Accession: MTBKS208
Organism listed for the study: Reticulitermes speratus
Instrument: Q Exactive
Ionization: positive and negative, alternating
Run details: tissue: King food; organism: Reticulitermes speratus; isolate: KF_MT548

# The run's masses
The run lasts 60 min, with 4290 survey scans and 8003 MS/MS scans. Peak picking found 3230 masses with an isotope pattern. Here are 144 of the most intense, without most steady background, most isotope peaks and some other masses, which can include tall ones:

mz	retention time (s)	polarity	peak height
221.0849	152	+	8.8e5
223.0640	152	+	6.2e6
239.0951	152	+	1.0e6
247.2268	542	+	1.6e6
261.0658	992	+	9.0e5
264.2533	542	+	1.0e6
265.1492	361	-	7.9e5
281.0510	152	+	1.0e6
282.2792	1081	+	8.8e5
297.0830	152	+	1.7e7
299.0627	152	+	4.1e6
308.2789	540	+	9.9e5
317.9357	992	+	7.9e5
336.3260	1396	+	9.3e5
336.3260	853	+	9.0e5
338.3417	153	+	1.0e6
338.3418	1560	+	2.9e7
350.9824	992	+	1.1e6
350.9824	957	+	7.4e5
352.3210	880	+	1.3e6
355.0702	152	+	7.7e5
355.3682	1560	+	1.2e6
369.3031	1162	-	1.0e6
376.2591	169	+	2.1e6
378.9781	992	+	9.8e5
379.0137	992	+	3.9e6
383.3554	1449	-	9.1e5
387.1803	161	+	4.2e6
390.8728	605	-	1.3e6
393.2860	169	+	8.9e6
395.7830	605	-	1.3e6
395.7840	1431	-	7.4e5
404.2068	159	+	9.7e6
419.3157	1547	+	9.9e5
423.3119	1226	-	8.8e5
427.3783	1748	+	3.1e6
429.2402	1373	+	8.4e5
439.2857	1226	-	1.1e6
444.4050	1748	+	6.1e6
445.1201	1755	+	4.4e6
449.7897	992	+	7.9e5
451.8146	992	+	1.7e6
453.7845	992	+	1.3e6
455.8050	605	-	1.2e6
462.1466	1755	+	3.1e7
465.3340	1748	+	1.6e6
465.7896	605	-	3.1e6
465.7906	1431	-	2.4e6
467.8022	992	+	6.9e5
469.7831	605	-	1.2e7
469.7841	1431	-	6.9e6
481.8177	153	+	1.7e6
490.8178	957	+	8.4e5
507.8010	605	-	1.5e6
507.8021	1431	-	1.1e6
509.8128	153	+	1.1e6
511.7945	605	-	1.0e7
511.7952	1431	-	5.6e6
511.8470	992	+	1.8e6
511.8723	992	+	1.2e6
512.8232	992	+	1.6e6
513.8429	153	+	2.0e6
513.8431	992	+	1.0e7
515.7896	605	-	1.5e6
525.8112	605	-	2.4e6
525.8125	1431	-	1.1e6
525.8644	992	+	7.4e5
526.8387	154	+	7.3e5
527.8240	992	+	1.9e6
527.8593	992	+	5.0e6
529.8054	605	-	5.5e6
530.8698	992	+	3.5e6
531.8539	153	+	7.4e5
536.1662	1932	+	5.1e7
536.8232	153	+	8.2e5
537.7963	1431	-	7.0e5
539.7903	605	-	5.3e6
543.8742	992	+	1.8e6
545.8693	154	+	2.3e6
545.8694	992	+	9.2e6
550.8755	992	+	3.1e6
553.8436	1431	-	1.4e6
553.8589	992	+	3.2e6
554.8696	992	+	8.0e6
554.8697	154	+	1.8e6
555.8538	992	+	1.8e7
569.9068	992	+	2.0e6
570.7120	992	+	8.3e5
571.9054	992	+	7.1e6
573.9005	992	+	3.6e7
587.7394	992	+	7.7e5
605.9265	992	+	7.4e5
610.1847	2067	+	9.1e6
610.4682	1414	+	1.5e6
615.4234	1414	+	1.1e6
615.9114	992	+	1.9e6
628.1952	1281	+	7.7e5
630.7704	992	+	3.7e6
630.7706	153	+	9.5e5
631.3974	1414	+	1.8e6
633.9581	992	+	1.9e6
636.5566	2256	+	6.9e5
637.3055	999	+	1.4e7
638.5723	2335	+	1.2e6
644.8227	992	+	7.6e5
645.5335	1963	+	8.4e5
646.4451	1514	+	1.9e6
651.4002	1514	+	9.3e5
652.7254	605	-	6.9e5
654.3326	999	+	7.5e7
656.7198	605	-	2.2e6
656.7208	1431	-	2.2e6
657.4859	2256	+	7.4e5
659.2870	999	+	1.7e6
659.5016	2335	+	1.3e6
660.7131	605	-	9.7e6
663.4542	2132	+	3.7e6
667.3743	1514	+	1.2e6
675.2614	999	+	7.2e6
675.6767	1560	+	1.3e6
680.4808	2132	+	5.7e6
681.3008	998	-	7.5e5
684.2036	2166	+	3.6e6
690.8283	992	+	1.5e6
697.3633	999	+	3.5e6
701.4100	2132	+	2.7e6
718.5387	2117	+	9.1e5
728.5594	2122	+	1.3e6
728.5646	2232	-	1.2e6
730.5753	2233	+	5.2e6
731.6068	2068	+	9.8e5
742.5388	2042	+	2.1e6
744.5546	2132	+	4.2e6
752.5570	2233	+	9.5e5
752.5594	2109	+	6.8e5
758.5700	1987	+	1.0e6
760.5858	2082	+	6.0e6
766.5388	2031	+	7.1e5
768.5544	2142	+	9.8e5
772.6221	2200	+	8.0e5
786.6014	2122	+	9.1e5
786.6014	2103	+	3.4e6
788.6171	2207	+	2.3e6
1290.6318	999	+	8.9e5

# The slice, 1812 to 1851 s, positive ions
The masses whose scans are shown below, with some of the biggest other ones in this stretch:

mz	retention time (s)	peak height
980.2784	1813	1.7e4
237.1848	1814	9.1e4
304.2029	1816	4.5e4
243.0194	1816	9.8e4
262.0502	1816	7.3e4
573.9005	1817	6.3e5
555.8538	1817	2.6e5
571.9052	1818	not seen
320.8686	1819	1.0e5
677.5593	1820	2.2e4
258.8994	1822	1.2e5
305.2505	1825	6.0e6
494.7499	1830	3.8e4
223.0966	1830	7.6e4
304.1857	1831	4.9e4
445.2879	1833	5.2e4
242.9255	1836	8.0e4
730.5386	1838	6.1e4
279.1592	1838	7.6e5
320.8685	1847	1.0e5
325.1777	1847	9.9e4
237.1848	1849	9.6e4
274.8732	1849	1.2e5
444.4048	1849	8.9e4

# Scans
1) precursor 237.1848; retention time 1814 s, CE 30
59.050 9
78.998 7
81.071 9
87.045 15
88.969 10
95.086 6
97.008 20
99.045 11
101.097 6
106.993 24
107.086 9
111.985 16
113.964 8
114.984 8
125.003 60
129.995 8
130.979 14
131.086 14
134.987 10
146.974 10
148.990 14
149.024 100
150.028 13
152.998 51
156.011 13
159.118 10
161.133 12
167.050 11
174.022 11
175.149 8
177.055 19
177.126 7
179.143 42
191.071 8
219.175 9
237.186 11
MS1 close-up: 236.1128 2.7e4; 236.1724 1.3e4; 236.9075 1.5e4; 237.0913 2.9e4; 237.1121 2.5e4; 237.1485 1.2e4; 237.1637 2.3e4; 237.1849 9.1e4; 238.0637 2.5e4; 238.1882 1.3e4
Best ion formula, uncertain: C15H25O2+. The call may need more than this one scan. Some main peaks are unassigned, so the spectrum may be mixed. The spectrum may be mixed.

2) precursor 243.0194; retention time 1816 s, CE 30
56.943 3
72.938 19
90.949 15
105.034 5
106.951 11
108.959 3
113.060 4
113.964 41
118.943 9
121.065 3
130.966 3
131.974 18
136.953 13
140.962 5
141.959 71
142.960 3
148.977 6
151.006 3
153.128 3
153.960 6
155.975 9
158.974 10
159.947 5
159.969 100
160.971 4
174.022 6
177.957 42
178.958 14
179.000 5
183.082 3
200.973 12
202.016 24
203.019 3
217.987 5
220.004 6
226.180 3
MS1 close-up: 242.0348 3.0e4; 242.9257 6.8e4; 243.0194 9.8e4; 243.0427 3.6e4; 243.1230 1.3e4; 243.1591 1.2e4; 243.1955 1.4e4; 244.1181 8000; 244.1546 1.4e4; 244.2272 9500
Likely inorganic or metal-containing ion. The spectrum may be mixed.

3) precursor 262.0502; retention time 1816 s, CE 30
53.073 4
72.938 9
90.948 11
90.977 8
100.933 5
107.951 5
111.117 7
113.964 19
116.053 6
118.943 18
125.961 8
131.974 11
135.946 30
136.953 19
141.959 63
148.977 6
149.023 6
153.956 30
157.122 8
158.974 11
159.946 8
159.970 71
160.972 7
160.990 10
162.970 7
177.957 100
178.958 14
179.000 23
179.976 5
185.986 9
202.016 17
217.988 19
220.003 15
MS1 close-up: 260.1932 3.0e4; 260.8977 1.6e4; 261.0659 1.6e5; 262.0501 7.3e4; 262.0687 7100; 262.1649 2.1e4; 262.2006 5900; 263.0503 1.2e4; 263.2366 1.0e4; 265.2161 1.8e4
Likely inorganic or metal-containing ion.

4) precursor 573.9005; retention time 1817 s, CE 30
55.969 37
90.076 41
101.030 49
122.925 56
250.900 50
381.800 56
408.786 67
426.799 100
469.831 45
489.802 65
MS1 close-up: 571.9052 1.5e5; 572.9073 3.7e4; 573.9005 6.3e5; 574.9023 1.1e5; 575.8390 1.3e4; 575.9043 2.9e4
Likely inorganic or metal-containing ion.

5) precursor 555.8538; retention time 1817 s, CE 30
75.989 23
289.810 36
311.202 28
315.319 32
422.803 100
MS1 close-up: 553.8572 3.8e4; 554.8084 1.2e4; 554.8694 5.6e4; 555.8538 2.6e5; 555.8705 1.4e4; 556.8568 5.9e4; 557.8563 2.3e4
Likely inorganic or metal-containing ion. A better scan would help confirm this.

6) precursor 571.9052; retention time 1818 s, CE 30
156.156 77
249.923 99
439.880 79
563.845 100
Likely inorganic or metal-containing ion.

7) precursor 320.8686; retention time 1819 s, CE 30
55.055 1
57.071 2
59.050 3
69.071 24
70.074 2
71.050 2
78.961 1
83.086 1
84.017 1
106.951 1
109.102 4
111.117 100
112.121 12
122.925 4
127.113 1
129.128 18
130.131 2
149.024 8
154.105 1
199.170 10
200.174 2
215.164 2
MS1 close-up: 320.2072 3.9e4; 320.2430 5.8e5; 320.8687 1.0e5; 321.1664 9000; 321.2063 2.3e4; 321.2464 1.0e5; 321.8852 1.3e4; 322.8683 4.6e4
No formula scored well. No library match. The spectrum may be mixed.

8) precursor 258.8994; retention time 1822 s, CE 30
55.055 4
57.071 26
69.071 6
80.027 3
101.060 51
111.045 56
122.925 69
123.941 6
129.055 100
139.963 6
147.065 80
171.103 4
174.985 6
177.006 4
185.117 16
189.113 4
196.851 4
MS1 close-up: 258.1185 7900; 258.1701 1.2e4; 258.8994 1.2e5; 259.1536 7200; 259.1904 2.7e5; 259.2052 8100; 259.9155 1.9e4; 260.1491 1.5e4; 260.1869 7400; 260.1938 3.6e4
No formula scored well. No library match. The spectrum may be mixed.

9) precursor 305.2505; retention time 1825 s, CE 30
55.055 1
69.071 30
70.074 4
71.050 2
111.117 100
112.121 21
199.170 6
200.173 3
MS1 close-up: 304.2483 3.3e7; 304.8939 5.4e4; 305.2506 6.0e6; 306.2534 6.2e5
Best ion formula, uncertain: C16H34NO4+. The selected precursor is its M+1 isotope peak.

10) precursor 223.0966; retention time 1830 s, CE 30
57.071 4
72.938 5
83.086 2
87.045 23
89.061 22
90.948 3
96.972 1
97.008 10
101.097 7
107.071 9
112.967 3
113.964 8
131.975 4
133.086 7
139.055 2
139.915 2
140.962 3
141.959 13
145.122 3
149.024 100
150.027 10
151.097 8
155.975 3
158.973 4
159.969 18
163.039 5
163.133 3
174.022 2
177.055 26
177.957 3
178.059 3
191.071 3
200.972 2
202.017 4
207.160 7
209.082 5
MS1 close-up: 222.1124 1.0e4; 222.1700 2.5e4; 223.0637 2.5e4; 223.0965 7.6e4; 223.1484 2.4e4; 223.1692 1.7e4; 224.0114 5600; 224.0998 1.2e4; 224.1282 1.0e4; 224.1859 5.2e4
Likely Diethyl phthalate, CCOC(=O)c1ccccc1C(=O)OCC (C12H14O4, [M+H]+).
Candidates for C12H14O4 [M+H]+, with the chance of each: 84% Diethyl phthalate, CCOC(=O)c1ccccc1C(=O)OCC; 16% not listed
Assigned peaks: 57.071: C4H9+; 87.045: C4H7O2+; 89.061: C4H9O2+; 107.071: C4H11O3+; 149.024: C8H5O3+; 163.039: C9H7O3+; 177.055: C10H9O3+; 209.082: C11H13O4+

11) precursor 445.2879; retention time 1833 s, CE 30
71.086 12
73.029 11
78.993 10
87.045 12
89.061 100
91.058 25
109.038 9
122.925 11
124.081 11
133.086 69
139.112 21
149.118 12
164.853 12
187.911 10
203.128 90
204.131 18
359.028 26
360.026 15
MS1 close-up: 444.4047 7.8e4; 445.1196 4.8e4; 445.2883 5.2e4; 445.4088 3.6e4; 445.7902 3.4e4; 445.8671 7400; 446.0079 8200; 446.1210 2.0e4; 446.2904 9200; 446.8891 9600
No formula scored well. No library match. The spectrum may be mixed.

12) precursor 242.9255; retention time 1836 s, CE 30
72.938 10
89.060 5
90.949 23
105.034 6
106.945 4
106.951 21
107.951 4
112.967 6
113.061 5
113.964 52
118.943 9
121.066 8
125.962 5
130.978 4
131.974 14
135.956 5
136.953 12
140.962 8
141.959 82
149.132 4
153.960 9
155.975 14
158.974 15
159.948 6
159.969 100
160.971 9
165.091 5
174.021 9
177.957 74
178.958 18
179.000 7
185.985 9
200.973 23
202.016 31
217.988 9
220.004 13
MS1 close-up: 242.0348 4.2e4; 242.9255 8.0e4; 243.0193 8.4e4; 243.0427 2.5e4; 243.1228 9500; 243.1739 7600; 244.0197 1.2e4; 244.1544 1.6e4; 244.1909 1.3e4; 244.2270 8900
Likely inorganic or metal-containing ion. The spectrum may be mixed.

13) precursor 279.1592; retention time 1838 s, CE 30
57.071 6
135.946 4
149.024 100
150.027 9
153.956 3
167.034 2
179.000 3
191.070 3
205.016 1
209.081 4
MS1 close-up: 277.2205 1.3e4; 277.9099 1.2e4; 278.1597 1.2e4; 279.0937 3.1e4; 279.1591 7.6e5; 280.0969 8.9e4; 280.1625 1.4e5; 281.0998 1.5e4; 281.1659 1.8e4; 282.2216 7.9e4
[M+H]+ of C16H22O4; a weak lead is Dibutyl phthalate, CCCCOC(=O)c1ccccc1C(=O)OCCCC or something close to it.
Assigned peaks: 57.071: C4H9+; 149.024: C8H5O3+; 209.081: C11H13O4+

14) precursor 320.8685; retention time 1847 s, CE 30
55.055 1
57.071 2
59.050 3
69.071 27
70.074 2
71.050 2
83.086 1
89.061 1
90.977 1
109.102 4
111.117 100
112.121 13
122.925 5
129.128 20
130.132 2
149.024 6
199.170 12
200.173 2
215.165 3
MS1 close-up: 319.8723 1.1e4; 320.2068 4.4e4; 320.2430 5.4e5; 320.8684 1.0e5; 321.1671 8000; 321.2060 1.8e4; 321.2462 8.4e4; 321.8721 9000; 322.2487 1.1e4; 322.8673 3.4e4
No formula scored well. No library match. The spectrum may be mixed.

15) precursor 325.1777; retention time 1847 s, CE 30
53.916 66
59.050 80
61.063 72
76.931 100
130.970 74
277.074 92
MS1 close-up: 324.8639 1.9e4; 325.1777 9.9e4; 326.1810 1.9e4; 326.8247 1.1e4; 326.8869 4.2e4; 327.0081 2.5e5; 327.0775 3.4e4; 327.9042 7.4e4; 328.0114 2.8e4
The ion is C16H30KO4+. Another ion of the same compound would help confirm this. Some main peaks are unassigned, so the spectrum may be mixed.

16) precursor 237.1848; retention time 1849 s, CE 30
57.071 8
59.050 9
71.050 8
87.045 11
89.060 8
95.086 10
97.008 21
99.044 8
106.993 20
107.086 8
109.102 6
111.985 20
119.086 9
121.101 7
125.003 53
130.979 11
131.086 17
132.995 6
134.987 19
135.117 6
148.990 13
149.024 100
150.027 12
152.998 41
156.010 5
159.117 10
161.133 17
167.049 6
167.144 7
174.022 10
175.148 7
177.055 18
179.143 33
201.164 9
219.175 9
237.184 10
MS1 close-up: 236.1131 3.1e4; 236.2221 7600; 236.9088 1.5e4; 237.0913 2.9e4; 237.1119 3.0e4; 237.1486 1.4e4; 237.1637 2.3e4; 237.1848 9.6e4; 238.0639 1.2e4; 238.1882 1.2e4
C15H25O2+; most likely C15H24O2 as [M+H]+. No structure assigned. Some main peaks are unassigned, so the spectrum may be mixed. The spectrum may be mixed.

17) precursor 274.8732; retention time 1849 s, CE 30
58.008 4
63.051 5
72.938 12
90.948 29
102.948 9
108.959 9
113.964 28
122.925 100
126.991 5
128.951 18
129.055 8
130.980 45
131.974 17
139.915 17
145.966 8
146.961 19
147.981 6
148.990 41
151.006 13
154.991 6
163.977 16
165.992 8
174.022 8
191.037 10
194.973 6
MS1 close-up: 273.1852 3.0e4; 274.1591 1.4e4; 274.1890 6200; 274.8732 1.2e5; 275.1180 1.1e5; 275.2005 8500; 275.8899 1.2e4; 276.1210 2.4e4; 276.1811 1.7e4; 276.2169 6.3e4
Likely inorganic or metal-containing ion. The spectrum may be mixed.

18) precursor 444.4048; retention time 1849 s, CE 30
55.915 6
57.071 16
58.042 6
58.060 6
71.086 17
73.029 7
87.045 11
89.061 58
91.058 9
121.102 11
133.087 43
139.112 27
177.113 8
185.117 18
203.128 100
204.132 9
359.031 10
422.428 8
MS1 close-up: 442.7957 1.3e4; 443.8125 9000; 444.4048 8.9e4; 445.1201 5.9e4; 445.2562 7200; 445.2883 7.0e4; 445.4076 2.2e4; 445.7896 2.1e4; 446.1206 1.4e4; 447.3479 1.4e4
C26H54NO4+; most likely C26H50O4 as [M+NH4]+. No structure assigned. Likely class: Fatty Acyls.
Candidates for C26H50O4 [M+NH4]+, with the chance of each: 25% Dioctyl sebacate, CCCCCCCCOC(=O)CCCCCCCCC(=O)OCCCCCCCC; 11% bis (2ethylhexyl) sebacate, CCCCC(CC)COC(=O)CCCCCCCCC(=O)OCC(CC)CCCC; 7% bis(6-methylheptyl) decanedioate, CC(C)CCCCCOC(=O)CCCCCCCCC(=O)OCCCCCC(C)C; 57% not listed
Assigned peaks: 57.071: C4H9+; 71.086: C5H11+; 73.029: C3H5O2+; 87.045: C4H7O2+; 121.102: C9H13+; 139.112: C9H15O+; 185.117: C10H17O3+; 203.128: C10H19O4+

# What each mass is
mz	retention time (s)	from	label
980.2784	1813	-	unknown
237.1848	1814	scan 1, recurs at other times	tentatively C15H25O2+ (the spectrum may be mixed) (perhaps background, or a peak's tail)
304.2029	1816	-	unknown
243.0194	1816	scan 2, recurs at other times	probably an inorganic or metal-containing ion (perhaps background, or a peak's tail)
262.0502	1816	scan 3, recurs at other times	probably an inorganic or metal-containing ion (perhaps background, or a peak's tail)
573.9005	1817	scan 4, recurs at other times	probably an inorganic or metal-containing ion (perhaps background, or a peak's tail)
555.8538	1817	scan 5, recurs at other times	probably an inorganic or metal-containing ion (perhaps background, or a peak's tail)
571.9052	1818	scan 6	probably an inorganic or metal-containing ion (not in the survey scan, so doubtful)
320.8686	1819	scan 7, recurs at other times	unknown (perhaps background, or a peak's tail)
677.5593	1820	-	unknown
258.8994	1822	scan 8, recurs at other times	unknown (perhaps background, or a peak's tail)
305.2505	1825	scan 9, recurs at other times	perhaps an isotope peak of C16H34NO4+ (perhaps background, or a peak's tail)
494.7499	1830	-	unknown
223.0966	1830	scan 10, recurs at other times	likely Diethyl phthalate, C12H14O4 [M+H]+, usually a lab contaminant (perhaps background, or a peak's tail)
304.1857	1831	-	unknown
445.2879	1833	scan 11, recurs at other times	unknown (perhaps background, or a peak's tail)
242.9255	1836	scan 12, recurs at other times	probably an inorganic or metal-containing ion (perhaps background, or a peak's tail)
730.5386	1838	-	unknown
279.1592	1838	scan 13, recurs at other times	tentatively Dibutyl phthalate or an isomer, C16H22O4 [M+H]+, usually a lab contaminant (perhaps background, or a peak's tail)
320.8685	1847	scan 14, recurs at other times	unknown (perhaps background, or a peak's tail)
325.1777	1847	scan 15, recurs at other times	probably C16H30KO4+ (the spectrum may be mixed) (perhaps background, or a peak's tail)
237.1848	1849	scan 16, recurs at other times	probably C15H24O2 [M+H]+ (the spectrum may be mixed) (perhaps background, or a peak's tail)
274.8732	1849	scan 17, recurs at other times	probably an inorganic or metal-containing ion (perhaps background, or a peak's tail)
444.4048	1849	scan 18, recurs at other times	probably C26H50O4 [M+NH4]+ (perhaps background, or a peak's tail)